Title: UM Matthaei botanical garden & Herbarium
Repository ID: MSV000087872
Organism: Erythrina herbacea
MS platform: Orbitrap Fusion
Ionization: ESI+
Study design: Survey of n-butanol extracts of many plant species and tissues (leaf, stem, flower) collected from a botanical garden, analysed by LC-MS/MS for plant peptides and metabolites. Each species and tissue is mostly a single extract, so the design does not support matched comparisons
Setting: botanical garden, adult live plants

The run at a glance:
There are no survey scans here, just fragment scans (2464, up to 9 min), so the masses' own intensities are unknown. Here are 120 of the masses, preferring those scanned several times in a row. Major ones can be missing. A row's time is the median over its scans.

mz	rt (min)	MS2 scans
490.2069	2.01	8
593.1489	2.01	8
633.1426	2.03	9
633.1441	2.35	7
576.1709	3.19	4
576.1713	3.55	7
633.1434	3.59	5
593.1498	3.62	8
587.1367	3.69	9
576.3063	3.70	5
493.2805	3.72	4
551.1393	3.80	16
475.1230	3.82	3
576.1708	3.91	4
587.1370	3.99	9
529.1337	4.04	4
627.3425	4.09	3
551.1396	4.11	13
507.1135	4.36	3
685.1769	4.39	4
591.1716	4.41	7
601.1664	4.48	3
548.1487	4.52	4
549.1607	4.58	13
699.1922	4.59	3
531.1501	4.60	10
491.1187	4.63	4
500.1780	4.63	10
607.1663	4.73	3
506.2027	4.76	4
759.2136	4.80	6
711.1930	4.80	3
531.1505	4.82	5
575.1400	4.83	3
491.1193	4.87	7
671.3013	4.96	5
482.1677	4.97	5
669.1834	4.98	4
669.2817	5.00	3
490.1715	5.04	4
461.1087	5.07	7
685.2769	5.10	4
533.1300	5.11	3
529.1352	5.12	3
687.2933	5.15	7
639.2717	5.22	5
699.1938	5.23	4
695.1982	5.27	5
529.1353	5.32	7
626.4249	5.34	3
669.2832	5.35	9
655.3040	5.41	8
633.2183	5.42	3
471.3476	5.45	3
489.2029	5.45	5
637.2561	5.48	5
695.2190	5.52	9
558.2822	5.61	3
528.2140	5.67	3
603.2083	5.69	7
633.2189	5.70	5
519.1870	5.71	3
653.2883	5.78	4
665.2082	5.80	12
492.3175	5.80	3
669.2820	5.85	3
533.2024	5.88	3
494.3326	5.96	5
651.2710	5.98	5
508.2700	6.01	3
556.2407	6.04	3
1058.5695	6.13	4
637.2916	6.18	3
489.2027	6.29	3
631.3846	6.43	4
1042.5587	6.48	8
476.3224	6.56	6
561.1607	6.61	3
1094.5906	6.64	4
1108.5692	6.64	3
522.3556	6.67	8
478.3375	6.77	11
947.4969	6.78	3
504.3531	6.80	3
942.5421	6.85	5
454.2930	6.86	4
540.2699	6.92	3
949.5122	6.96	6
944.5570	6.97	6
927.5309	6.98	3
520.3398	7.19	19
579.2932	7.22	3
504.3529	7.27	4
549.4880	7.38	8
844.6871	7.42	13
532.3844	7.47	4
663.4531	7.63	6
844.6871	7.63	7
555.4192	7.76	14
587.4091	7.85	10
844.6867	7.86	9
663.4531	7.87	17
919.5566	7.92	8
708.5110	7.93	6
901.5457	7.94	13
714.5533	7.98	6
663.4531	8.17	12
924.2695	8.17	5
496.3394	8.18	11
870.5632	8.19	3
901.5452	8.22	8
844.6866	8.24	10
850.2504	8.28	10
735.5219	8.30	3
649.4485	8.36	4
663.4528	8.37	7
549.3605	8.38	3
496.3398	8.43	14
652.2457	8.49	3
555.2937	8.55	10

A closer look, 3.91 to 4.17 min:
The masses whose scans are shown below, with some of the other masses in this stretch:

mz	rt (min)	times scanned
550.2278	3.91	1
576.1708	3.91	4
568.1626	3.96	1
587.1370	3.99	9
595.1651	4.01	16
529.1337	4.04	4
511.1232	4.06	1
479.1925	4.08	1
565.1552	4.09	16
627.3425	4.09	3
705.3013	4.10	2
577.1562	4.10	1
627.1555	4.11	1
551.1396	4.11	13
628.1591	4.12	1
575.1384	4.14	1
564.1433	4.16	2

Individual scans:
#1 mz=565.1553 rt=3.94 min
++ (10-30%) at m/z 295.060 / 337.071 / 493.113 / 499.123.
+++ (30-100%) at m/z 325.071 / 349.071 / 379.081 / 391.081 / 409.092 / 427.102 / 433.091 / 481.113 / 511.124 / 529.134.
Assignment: Neutral formula C26H28O14 ([M+H]+); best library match Isoschaftoside, SMILES O=c1cc(-c2ccc(O)cc2)oc2c(C3OC(CO)C(O)C(O)C3O)c(O)c(C3OCC(O)C(O)C3O)c(O)c12. Alternative with the same formula: Schaftoside (O=c1cc(-c2ccc(O)cc2)oc2c(C3OCC(O)C(O)C3O)c(O)c(C3OC(CO)C(O)C(O)C3O)c(O)c12).
Peak formulas, by exact mass: 529.134 C26H25O12+ (2 H2O lost); 511.124 C26H23O11+ (3 H2O lost); 499.123 C25H23O11+; 493.113 C26H21O10+; 481.113 C25H21O10+; 433.091 C24H17O8+; 427.102 C22H19O9+; 337.071 C19H13O6+; 325.071 C18H13O6+; 295.060 C17H11O5+

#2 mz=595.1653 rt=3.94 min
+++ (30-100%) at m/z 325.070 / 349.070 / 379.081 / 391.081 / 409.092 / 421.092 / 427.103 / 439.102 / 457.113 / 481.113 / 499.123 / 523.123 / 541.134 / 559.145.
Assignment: Neutral formula C27H30O15 ([M+H]+); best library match Vicenin 2, SMILES OCC1OC(c2c(O)c(C3OC(CO)C(O)C(O)C3O)c3oc(-c4ccc(O)cc4)cc(=O)c3c2O)C(O)C(O)C1O.
Peak formulas, by exact mass: 559.145 C27H27O13+ (2 H2O lost); 541.134 C27H25O12+ (3 H2O lost); 523.123 C27H23O11+; 499.123 C25H23O11+; 481.113 C25H21O10+; 457.113 C23H21O10+; 427.103 C22H19O9+; 325.070 C18H13O6+

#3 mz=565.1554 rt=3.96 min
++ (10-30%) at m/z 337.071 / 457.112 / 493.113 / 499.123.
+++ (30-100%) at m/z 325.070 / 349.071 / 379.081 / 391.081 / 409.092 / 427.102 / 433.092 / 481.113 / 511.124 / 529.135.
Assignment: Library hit: Isoschaftoside; C26H28O14; [M+H]+; O=c1cc(-c2ccc(O)cc2)oc2c(C3OC(CO)C(O)C(O)C3O)c(O)c(C3OCC(O)C(O)C3O)c(O)c12. The isomer Schaftoside (O=c1cc(-c2ccc(O)cc2)oc2c(C3OCC(O)C(O)C3O)c(O)c(C3OC(CO)C(O)C(O)C3O)c(O)c12) fits about as well.
Peak formulas, by exact mass: 529.135 C26H25O12+ (2 H2O lost); 511.124 C26H23O11+ (3 H2O lost); 499.123 C25H23O11+; 493.113 C26H21O10+; 481.113 C25H21O10+; 457.112 C23H21O10+; 433.092 C24H17O8+; 427.102 C22H19O9+; 337.071 C19H13O6+; 325.070 C18H13O6+

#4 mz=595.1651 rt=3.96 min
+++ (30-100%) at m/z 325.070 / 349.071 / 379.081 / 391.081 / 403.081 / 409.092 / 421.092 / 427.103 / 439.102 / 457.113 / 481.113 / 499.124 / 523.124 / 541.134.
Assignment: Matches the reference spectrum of Vicenin 2. Formula C27H30O15, ion [M+H]+, structure O=c1cc(-c2ccc(O)cc2)oc2c(C3OC(CO)C(O)C(O)C3O)c(O)c(C3OC(CO)C(O)C(O)C3O)c(O)c12. Isomers are not excluded.
Peak formulas, by exact mass: 541.134 C27H25O12+ (3 H2O lost); 523.124 C27H23O11+; 499.124 C25H23O11+; 481.113 C25H21O10+; 457.113 C23H21O10+; 427.103 C22H19O9+; 325.070 C18H13O6+

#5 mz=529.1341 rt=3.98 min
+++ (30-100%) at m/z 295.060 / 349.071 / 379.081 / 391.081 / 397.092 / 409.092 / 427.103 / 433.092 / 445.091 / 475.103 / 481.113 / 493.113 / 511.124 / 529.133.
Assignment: The ion is C26H25O12+. Class: Flavonoids.
Peak formulas, by exact mass: 529.133 C26H25O12+ precursor; 511.124 C26H23O11+ (H2O lost); 493.113 C26H21O10+ (2 H2O lost); 481.113 C25H21O10+ (CH4O2 lost); 475.103 C26H19O9+ (3 H2O lost); 445.091 C25H17O8+; 433.092 C24H17O8+; 427.103 C22H19O9+; 409.092 C22H17O8+; 397.092 C21H17O8+; 391.081 C22H15O7+; 379.081 C21H15O7+; 349.071 C20H13O6+; 295.060 C17H11O5+

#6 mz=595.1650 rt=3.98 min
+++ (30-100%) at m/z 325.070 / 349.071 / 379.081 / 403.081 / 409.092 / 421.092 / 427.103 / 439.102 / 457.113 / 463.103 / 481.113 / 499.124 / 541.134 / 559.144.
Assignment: Putatively Vicenin 2 (C27H30O15, [M+H]+): O=c1cc(-c2ccc(O)cc2)oc2c(C3OC(CO)C(O)C(O)C3O)c(O)c(C3OC(CO)C(O)C(O)C3O)c(O)c12.
Peak formulas, by exact mass: 559.144 C27H27O13+ (2 H2O lost); 541.134 C27H25O12+ (3 H2O lost); 499.124 C25H23O11+; 481.113 C25H21O10+; 463.103 C25H19O9+; 457.113 C23H21O10+; 427.103 C22H19O9+; 325.070 C18H13O6+

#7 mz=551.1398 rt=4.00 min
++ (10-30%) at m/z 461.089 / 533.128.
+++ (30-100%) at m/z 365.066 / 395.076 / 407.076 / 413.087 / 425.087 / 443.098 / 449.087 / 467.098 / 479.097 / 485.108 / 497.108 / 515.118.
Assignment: Likely formula C25H26O14 ([M+H]+, ion C25H27O14+).
Ranked candidates for C25H26O14 [M+H]+: 6,8-Di-C-arabionopyranosylluteolin, O=c1cc(-c2ccc(O)c(O)c2)oc2c(C3OCC(O)C(O)C3O)c(O)c(C3OCC(O)C(O)C3O)c(O)c12, p=20%; none of these, p=80%
Peak formulas, by exact mass: 533.128 C25H25O13+ (H2O lost); 515.118 C25H23O12+ (2 H2O lost); 497.108 C25H21O11+ (3 H2O lost); 485.108 C24H21O11+; 479.097 C25H19O10+; 467.098 C24H19O10+; 449.087 C24H17O9+; 443.098 C22H19O10+; 425.087 C22H17O9+; 413.087 C21H17O9+; 407.076 C22H15O8+

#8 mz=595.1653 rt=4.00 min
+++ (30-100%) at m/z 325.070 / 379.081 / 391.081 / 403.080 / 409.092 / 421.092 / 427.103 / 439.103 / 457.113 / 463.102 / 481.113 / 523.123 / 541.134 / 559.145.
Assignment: Tentative: Vicenin 2 (C27H30O15, [M+H]+), c1(O)ccc(-c2cc(=O)c3c(O)c(C4OC(CO)C(O)C(O)C4O)c(O)c(C4OC(CO)C(O)C(O)C4O)c3o2)cc1, or a close isomer.
Peak formulas, by exact mass: 559.145 C27H27O13+ (2 H2O lost); 541.134 C27H25O12+ (3 H2O lost); 523.123 C27H23O11+; 481.113 C25H21O10+; 463.102 C25H19O9+; 457.113 C23H21O10+; 427.103 C22H19O9+; 325.070 C18H13O6+

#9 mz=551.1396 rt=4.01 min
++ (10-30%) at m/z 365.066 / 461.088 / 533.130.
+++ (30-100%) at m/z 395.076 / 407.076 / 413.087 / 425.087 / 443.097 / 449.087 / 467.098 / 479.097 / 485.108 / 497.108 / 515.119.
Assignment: Likely formula C25H26O14 ([M+H]+, ion C25H27O14+).
Ranked candidates for C25H26O14 [M+H]+: 6,8-Di-C-arabionopyranosylluteolin, O=c1cc(-c2ccc(O)c(O)c2)oc2c(C3OCC(O)C(O)C3O)c(O)c(C3OCC(O)C(O)C3O)c(O)c12, p=20%; none of these, p=80%
Peak formulas, by exact mass: 533.130 C25H25O13+ (H2O lost); 515.119 C25H23O12+ (2 H2O lost); 497.108 C25H21O11+ (3 H2O lost); 485.108 C24H21O11+; 479.097 C25H19O10+; 467.098 C24H19O10+; 461.088 C25H17O9+; 449.087 C24H17O9+; 443.097 C22H19O10+; 425.087 C22H17O9+; 413.087 C21H17O9+; 407.076 C22H15O8+

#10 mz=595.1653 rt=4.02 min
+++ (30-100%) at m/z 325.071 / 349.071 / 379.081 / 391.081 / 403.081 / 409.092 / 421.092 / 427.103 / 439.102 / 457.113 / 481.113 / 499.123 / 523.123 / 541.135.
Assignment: Neutral formula C27H30O15 ([M+H]+); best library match Vicenin 2, SMILES O=c1cc(-c2ccc(O)cc2)oc2c(C3OC(CO)C(O)C(O)C3O)c(O)c(C3OC(CO)C(O)C(O)C3O)c(O)c12.
Peak formulas, by exact mass: 541.135 C27H25O12+ (3 H2O lost); 523.123 C27H23O11+; 499.123 C25H23O11+; 481.113 C25H21O10+; 457.113 C23H21O10+; 427.103 C22H19O9+; 325.071 C18H13O6+

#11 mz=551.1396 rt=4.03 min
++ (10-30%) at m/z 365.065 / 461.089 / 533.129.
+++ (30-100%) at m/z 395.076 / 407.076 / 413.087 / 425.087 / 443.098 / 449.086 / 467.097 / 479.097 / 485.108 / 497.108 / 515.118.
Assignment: Likely formula C25H26O14 ([M+H]+, ion C25H27O14+).
Ranked candidates for C25H26O14 [M+H]+: 6,8-Di-C-arabionopyranosylluteolin, O=c1cc(-c2ccc(O)c(O)c2)oc2c(C3OCC(O)C(O)C3O)c(O)c(C3OCC(O)C(O)C3O)c(O)c12, p=20%; none of these, p=80%
Peak formulas, by exact mass: 533.129 C25H25O13+ (H2O lost); 515.118 C25H23O12+ (2 H2O lost); 497.108 C25H21O11+ (3 H2O lost); 485.108 C24H21O11+; 479.097 C25H19O10+; 467.097 C24H19O10+; 449.086 C24H17O9+; 443.098 C22H19O10+; 425.087 C22H17O9+; 413.087 C21H17O9+; 407.076 C22H15O8+

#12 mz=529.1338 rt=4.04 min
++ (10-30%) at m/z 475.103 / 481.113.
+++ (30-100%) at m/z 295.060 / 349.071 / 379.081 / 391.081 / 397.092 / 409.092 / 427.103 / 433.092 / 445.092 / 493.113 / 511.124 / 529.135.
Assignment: The ion is C26H25O12+.
Peak formulas, by exact mass: 529.135 C26H25O12+ precursor; 511.124 C26H23O11+ (H2O lost); 493.113 C26H21O10+ (2 H2O lost); 481.113 C25H21O10+ (CH4O2 lost); 475.103 C26H19O9+ (3 H2O lost); 445.092 C25H17O8+; 433.092 C24H17O8+; 427.103 C22H19O9+; 409.092 C22H17O8+; 397.092 C21H17O8+; 391.081 C22H15O7+; 379.081 C21H15O7+; 349.071 C20H13O6+; 295.060 C17H11O5+

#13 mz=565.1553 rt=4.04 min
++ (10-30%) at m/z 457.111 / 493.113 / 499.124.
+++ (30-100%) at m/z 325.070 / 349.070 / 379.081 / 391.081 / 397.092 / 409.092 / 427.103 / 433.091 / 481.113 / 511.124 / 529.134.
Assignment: [M+H]+ of Isoschaftoside (C26H28O14); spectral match. O=c1cc(-c2ccc(O)cc2)oc2c(C3OC(CO)C(O)C(O)C3O)c(O)c(C3OCC(O)C(O)C3O)c(O)c12.
Peak formulas, by exact mass: 529.134 C26H25O12+ (2 H2O lost); 511.124 C26H23O11+ (3 H2O lost); 499.124 C25H23O11+; 493.113 C26H21O10+; 481.113 C25H21O10+; 433.091 C24H17O8+; 427.103 C22H19O9+; 397.092 C21H17O8+; 325.070 C18H13O6+

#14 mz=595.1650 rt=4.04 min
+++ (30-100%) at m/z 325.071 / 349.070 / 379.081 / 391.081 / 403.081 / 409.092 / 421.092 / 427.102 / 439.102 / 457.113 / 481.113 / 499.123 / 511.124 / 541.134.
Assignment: Level 2: Vicenin 2 | C27H30O15 | [M+H]+ | O=c1cc(-c2ccc(O)cc2)oc2c(C3OC(CO)C(O)C(O)C3O)c(O)c(C3OC(CO)C(O)C(O)C3O)c(O)c12.
Peak formulas, by exact mass: 541.134 C27H25O12+ (3 H2O lost); 511.124 C26H23O11+; 499.123 C25H23O11+; 481.113 C25H21O10+; 457.113 C23H21O10+; 427.102 C22H19O9+; 325.071 C18H13O6+

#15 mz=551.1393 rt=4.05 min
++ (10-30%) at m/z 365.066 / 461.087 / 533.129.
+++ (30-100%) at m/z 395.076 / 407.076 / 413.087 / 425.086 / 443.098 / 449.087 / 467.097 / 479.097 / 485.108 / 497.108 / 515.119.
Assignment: Likely formula C25H26O14 ([M+H]+, ion C25H27O14+).
Ranked candidates for C25H26O14 [M+H]+: 6,8-Di-C-arabionopyranosylluteolin, O=c1cc(-c2ccc(O)c(O)c2)oc2c(C3OCC(O)C(O)C3O)c(O)c(C3OCC(O)C(O)C3O)c(O)c12, p=20%; none of these, p=80%
Peak formulas, by exact mass: 533.129 C25H25O13+ (H2O lost); 515.119 C25H23O12+ (2 H2O lost); 497.108 C25H21O11+ (3 H2O lost); 485.108 C24H21O11+; 479.097 C25H19O10+; 467.097 C24H19O10+; 461.087 C25H17O9+; 449.087 C24H17O9+; 443.098 C22H19O10+; 425.086 C22H17O9+; 413.087 C21H17O9+; 407.076 C22H15O8+

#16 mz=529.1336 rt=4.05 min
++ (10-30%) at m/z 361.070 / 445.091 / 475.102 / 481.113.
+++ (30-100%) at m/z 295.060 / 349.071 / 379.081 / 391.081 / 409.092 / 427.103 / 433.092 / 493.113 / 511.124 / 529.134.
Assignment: The ion is C26H25O12+.
Peak formulas, by exact mass: 529.134 C26H25O12+ precursor; 511.124 C26H23O11+ (H2O lost); 493.113 C26H21O10+ (2 H2O lost); 481.113 C25H21O10+ (CH4O2 lost); 475.102 C26H19O9+ (3 H2O lost); 445.091 C25H17O8+; 433.092 C24H17O8+; 427.103 C22H19O9+; 409.092 C22H17O8+; 391.081 C22H15O7+; 379.081 C21H15O7+; 361.070 C21H13O6+; 349.071 C20H13O6+; 295.060 C17H11O5+

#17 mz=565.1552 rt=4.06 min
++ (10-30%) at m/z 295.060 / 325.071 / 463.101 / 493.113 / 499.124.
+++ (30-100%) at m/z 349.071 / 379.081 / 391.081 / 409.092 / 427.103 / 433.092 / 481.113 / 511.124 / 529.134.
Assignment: Putatively Isoschaftoside (C26H28O14, [M+H]+): O=c1cc(-c2ccc(O)cc2)oc2c(C3OC(CO)C(O)C(O)C3O)c(O)c(C3OCC(O)C(O)C3O)c(O)c12 The spectrum does not separate it from Schaftoside (O=c1cc(-c2ccc(O)cc2)oc2c(C3OCC(O)C(O)C3O)c(O)c(C3OC(CO)C(O)C(O)C3O)c(O)c12).
Peak formulas, by exact mass: 529.134 C26H25O12+ (2 H2O lost); 511.124 C26H23O11+ (3 H2O lost); 499.124 C25H23O11+; 493.113 C26H21O10+; 481.113 C25H21O10+; 463.101 C25H19O9+; 433.092 C24H17O8+; 427.103 C22H19O9+; 325.071 C18H13O6+; 295.060 C17H11O5+

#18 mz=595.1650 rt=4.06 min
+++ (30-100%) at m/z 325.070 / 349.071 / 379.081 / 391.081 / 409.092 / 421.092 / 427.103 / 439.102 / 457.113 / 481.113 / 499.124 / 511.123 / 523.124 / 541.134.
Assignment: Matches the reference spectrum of Vicenin 2. Formula C27H30O15, ion [M+H]+, structure c12c(O)c(C3OC(CO)C(O)C(O)C3O)c(O)c(C3OC(CO)C(O)C(O)C3O)c1oc(-c1ccc(O)cc1)cc2=O.
Peak formulas, by exact mass: 541.134 C27H25O12+ (3 H2O lost); 523.124 C27H23O11+; 511.123 C26H23O11+; 499.124 C25H23O11+; 481.113 C25H21O10+; 457.113 C23H21O10+; 427.103 C22H19O9+; 325.070 C18H13O6+

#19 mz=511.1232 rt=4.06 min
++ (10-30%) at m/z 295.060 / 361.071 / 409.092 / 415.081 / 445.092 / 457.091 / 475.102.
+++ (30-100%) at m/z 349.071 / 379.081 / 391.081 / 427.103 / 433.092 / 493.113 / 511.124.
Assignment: The ion is C26H23O11+. May be an in-source fragment.
Peak formulas, by exact mass: 511.124 C26H23O11+ precursor; 493.113 C26H21O10+ (H2O lost); 475.102 C26H19O9+ (2 H2O lost); 457.091 C26H17O8+ (3 H2O lost); 445.092 C25H17O8+; 433.092 C24H17O8+ (C2H6O3 lost); 427.103 C22H19O9+ (C4H4O2 lost); 415.081 C24H15O7+; 409.092 C22H17O8+; 391.081 C22H15O7+; 379.081 C21H15O7+; 361.071 C21H13O6+; 349.071 C20H13O6+; 295.060 C17H11O5+

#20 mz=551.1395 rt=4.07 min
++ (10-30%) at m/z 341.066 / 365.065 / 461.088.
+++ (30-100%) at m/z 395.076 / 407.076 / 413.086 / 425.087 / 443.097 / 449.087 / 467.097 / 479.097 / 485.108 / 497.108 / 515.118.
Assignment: Likely formula C25H26O14 ([M+H]+, ion C25H27O14+).
Ranked candidates for C25H26O14 [M+H]+: 6,8-Di-C-arabionopyranosylluteolin, O=c1cc(-c2ccc(O)c(O)c2)oc2c(C3OCC(O)C(O)C3O)c(O)c(C3OCC(O)C(O)C3O)c(O)c12, p=20%; none of these, p=80%
Peak formulas, by exact mass: 515.118 C25H23O12+ (2 H2O lost); 497.108 C25H21O11+ (3 H2O lost); 485.108 C24H21O11+; 479.097 C25H19O10+; 467.097 C24H19O10+; 461.088 C25H17O9+; 449.087 C24H17O9+; 443.097 C22H19O10+; 425.087 C22H17O9+; 413.086 C21H17O9+; 407.076 C22H15O8+; 341.066 C18H13O7+

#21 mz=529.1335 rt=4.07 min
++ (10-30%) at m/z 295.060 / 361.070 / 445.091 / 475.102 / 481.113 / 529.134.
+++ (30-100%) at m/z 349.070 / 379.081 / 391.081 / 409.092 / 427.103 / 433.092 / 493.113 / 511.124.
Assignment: The ion is C26H25O12+.
Peak formulas, by exact mass: 529.134 C26H25O12+ precursor; 511.124 C26H23O11+ (H2O lost); 493.113 C26H21O10+ (2 H2O lost); 481.113 C25H21O10+ (CH4O2 lost); 475.102 C26H19O9+ (3 H2O lost); 445.091 C25H17O8+; 433.092 C24H17O8+; 427.103 C22H19O9+; 409.092 C22H17O8+; 391.081 C22H15O7+; 379.081 C21H15O7+; 361.070 C21H13O6+; 349.070 C20H13O6+; 295.060 C17H11O5+

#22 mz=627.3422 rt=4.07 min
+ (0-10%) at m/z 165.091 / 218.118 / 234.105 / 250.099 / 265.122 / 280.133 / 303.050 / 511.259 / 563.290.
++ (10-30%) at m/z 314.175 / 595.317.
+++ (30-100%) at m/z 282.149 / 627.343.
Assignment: Formula candidates: C38H47N2O6+, score 0.41. Precursor loses CH4O to 595.317.

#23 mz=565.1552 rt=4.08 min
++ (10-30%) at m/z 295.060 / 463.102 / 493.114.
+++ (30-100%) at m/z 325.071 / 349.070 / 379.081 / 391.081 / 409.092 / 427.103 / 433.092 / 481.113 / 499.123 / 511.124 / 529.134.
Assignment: Isoschaftoside, C26H28O14, [M+H]+, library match (level 2). SMILES O=c1cc(-c2ccc(O)cc2)oc2c(C3OC(CO)C(O)C(O)C3O)c(O)c(C3OCC(O)C(O)C3O)c(O)c12 Ambiguous: Schaftoside (O=c1cc(-c2ccc(O)cc2)oc2c(C3OCC(O)C(O)C3O)c(O)c(C3OC(CO)C(O)C(O)C3O)c(O)c12) fits too.
Peak formulas, by exact mass: 529.134 C26H25O12+ (2 H2O lost); 511.124 C26H23O11+ (3 H2O lost); 499.123 C25H23O11+; 493.114 C26H21O10+; 481.113 C25H21O10+; 463.102 C25H19O9+; 433.092 C24H17O8+; 427.103 C22H19O9+; 325.071 C18H13O6+; 295.060 C17H11O5+

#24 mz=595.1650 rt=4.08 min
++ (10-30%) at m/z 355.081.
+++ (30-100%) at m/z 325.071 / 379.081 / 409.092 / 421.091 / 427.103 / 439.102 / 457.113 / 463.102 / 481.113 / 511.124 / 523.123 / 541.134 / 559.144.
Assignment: Tentative: Vicenin 2 (C27H30O15, [M+H]+), O=c1cc(-c2ccc(O)cc2)oc2c(C3OC(CO)C(O)C(O)C3O)c(O)c(C3OC(CO)C(O)C(O)C3O)c(O)c12, or a close isomer. Alternative with the same formula: 5,7-dihydroxy-3-(4-hydroxyphenyl)-6,8-bis[3,4,5-trihydroxy-6-(hydroxymethyl)oxan-2-yl]chromen-4-one (O=c1c(-c2ccc(O)cc2)coc2c(C3OC(CO)C(O)C(O)C3O)c(O)c(C3OC(CO)C(O)C(O)C3O)c(O)c12).
Peak formulas, by exact mass: 559.144 C27H27O13+ (2 H2O lost); 541.134 C27H25O12+ (3 H2O lost); 523.123 C27H23O11+; 511.124 C26H23O11+; 481.113 C25H21O10+; 463.102 C25H19O9+; 457.113 C23H21O10+; 427.103 C22H19O9+; 355.081 C19H15O7+; 325.071 C18H13O6+

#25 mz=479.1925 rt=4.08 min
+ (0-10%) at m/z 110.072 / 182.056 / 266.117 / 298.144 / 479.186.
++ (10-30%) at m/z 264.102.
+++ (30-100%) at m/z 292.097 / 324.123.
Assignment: Formula candidates: C25H27N4O6+, score 0.13.

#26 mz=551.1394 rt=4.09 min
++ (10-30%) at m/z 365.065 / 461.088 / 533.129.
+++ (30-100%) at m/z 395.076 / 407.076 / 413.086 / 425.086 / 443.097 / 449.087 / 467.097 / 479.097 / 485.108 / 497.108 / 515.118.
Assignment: Likely formula C25H26O14 ([M+H]+, ion C25H27O14+).
Ranked candidates for C25H26O14 [M+H]+: 6,8-Di-C-arabionopyranosylluteolin, O=c1cc(-c2ccc(O)c(O)c2)oc2c(C3OCC(O)C(O)C3O)c(O)c(C3OCC(O)C(O)C3O)c(O)c12, p=20%; none of these, p=80%
Peak formulas, by exact mass: 533.129 C25H25O13+ (H2O lost); 515.118 C25H23O12+ (2 H2O lost); 497.108 C25H21O11+ (3 H2O lost); 485.108 C24H21O11+; 479.097 C25H19O10+; 467.097 C24H19O10+; 461.088 C25H17O9+; 449.087 C24H17O9+; 443.097 C22H19O10+; 425.086 C22H17O9+; 413.086 C21H17O9+; 407.076 C22H15O8+

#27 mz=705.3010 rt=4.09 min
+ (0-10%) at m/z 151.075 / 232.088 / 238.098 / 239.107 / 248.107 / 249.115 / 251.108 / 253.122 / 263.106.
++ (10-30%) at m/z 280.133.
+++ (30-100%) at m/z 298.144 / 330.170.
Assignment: Tentative composition C38H45N2O11+. Another ion of the same compound would help confirm this.
Peak formulas, by exact mass: 330.170 C19H24NO4+; 298.144 C18H20NO3+; 280.133 C18H18NO2+; 263.106 C18H15O2+; 253.122 C17H17O2+

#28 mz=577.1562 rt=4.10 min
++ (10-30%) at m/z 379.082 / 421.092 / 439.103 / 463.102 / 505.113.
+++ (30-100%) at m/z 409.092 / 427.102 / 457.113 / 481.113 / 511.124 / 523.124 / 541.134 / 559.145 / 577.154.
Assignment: The ion is C27H29O14+.
Peak formulas, by exact mass: 577.154 C27H29O14+ precursor; 559.145 C27H27O13+ (H2O lost); 541.134 C27H25O12+ (2 H2O lost); 523.124 C27H23O11+ (3 H2O lost); 511.124 C26H23O11+; 505.113 C27H21O10+; 481.113 C25H21O10+; 463.102 C25H19O9+; 457.113 C23H21O10+; 439.103 C23H19O9+; 427.102 C22H19O9+; 409.092 C22H17O8+; 379.082 C21H15O7+

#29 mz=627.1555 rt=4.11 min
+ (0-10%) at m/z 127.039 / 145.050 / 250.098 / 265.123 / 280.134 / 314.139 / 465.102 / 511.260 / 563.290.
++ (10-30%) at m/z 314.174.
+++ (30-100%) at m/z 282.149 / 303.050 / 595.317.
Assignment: Likely formula C27H30O17 ([M+H]+, ion C27H31O17+).

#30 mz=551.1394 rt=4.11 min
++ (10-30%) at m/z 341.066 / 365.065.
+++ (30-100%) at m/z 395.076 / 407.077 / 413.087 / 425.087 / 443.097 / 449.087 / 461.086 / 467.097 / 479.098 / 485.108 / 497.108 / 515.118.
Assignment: The ion is C25H27O14+. Class: Flavonoids.
Peak formulas, by exact mass: 515.118 C25H23O12+ (2 H2O lost); 497.108 C25H21O11+ (3 H2O lost); 485.108 C24H21O11+; 479.098 C25H19O10+; 467.097 C24H19O10+; 461.086 C25H17O9+; 449.087 C24H17O9+; 443.097 C22H19O10+; 425.087 C22H17O9+; 413.087 C21H17O9+; 407.077 C22H15O8+; 341.066 C18H13O7+

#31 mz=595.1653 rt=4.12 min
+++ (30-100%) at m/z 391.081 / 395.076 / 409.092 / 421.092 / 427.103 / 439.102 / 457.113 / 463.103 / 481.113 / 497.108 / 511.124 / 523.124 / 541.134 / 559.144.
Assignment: Formula C27H30O15, ion [M+H]+. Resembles Vicenin 2 (O=c1cc(-c2ccc(O)cc2)oc2c(C3OC(CO)C(O)C(O)C3O)c(O)c(C3OC(CO)C(O)C(O)C3O)c(O)c12) but not peak for peak; possibly an isomer. Could also be 5,7-dihydroxy-3-(4-hydroxyphenyl)-6,8-bis[3,4,5-trihydroxy-6-(hydroxymethyl)oxan-2-yl]chromen-4-one (O=c1c(-c2ccc(O)cc2)coc2c(C3OC(CO)C(O)C(O)C3O)c(O)c(C3OC(CO)C(O)C(O)C3O)c(O)c12).
Peak formulas, by exact mass: 559.144 C27H27O13+ (2 H2O lost); 541.134 C27H25O12+ (3 H2O lost); 523.124 C27H23O11+; 511.124 C26H23O11+; 481.113 C25H21O10+; 463.103 C25H19O9+; 457.113 C23H21O10+; 427.103 C22H19O9+

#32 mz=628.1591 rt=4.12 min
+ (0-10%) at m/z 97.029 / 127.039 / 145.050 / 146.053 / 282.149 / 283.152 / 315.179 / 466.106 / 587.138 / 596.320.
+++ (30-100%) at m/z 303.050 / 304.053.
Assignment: Likely formula C27H30O17 ([M+H]+, ion C27H31O17+). What was isolated is the M+1 isotope of that ion.

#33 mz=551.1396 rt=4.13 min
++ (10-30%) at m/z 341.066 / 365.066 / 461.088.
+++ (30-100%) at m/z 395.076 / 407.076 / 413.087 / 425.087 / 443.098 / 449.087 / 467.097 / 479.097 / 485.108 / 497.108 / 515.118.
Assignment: Likely formula C25H26O14 ([M+H]+, ion C25H27O14+).
Ranked candidates for C25H26O14 [M+H]+: 6,8-Di-C-arabionopyranosylluteolin, O=c1cc(-c2ccc(O)c(O)c2)oc2c(C3OCC(O)C(O)C3O)c(O)c(C3OCC(O)C(O)C3O)c(O)c12, p=20%; none of these, p=80%
Peak formulas, by exact mass: 515.118 C25H23O12+ (2 H2O lost); 497.108 C25H21O11+ (3 H2O lost); 485.108 C24H21O11+; 479.097 C25H19O10+; 467.097 C24H19O10+; 461.088 C25H17O9+; 449.087 C24H17O9+; 443.098 C22H19O10+; 425.087 C22H17O9+; 413.087 C21H17O9+; 407.076 C22H15O8+; 341.066 C18H13O7+

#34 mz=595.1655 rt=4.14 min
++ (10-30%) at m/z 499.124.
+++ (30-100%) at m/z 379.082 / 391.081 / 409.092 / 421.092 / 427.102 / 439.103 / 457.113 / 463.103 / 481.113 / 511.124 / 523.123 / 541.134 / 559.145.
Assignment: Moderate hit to Vicenin 2, O=c1cc(-c2ccc(O)cc2)oc2c(C3OC(CO)C(O)C(O)C3O)c(O)c(C3OC(CO)C(O)C(O)C3O)c(O)c12; C27H30O15 as [M+H]+. The formula is firmer than the structure. Alternative with the same formula: 5,7-dihydroxy-3-(4-hydroxyphenyl)-6,8-bis[3,4,5-trihydroxy-6-(hydroxymethyl)oxan-2-yl]chromen-4-one (O=c1c(-c2ccc(O)cc2)coc2c(C3OC(CO)C(O)C(O)C3O)c(O)c(C3OC(CO)C(O)C(O)C3O)c(O)c12).
Peak formulas, by exact mass: 559.145 C27H27O13+ (2 H2O lost); 541.134 C27H25O12+ (3 H2O lost); 523.123 C27H23O11+; 511.124 C26H23O11+; 499.124 C25H23O11+; 481.113 C25H21O10+; 463.103 C25H19O9+; 457.113 C23H21O10+; 427.102 C22H19O9+

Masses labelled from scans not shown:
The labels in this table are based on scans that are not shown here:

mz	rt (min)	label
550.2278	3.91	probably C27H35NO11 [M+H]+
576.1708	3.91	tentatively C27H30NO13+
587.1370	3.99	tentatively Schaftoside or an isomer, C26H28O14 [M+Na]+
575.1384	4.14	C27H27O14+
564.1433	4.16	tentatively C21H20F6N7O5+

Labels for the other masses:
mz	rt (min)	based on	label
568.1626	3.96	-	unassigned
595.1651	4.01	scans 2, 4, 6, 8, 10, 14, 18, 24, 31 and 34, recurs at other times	putatively Vicenin 2, C27H30O15 [M+H]+ (perhaps background, or a peak's tail)
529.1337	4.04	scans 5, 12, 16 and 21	C26H25O12+
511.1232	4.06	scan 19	C26H23O11+
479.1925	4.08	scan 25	unassigned
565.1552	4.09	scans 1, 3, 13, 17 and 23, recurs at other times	putatively Isoschaftoside or an isomer, C26H28O14 [M+H]+ (perhaps background, or a peak's tail)
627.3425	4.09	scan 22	unassigned
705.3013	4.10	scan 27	tentatively C38H45N2O11+
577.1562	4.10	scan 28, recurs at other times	C27H29O14+ (perhaps background, or a peak's tail)
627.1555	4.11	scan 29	probably C27H30O17 [M+H]+
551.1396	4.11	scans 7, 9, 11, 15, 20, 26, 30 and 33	probably C25H26O14 [M+H]+
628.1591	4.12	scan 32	perhaps an isotope peak of C27H31O17+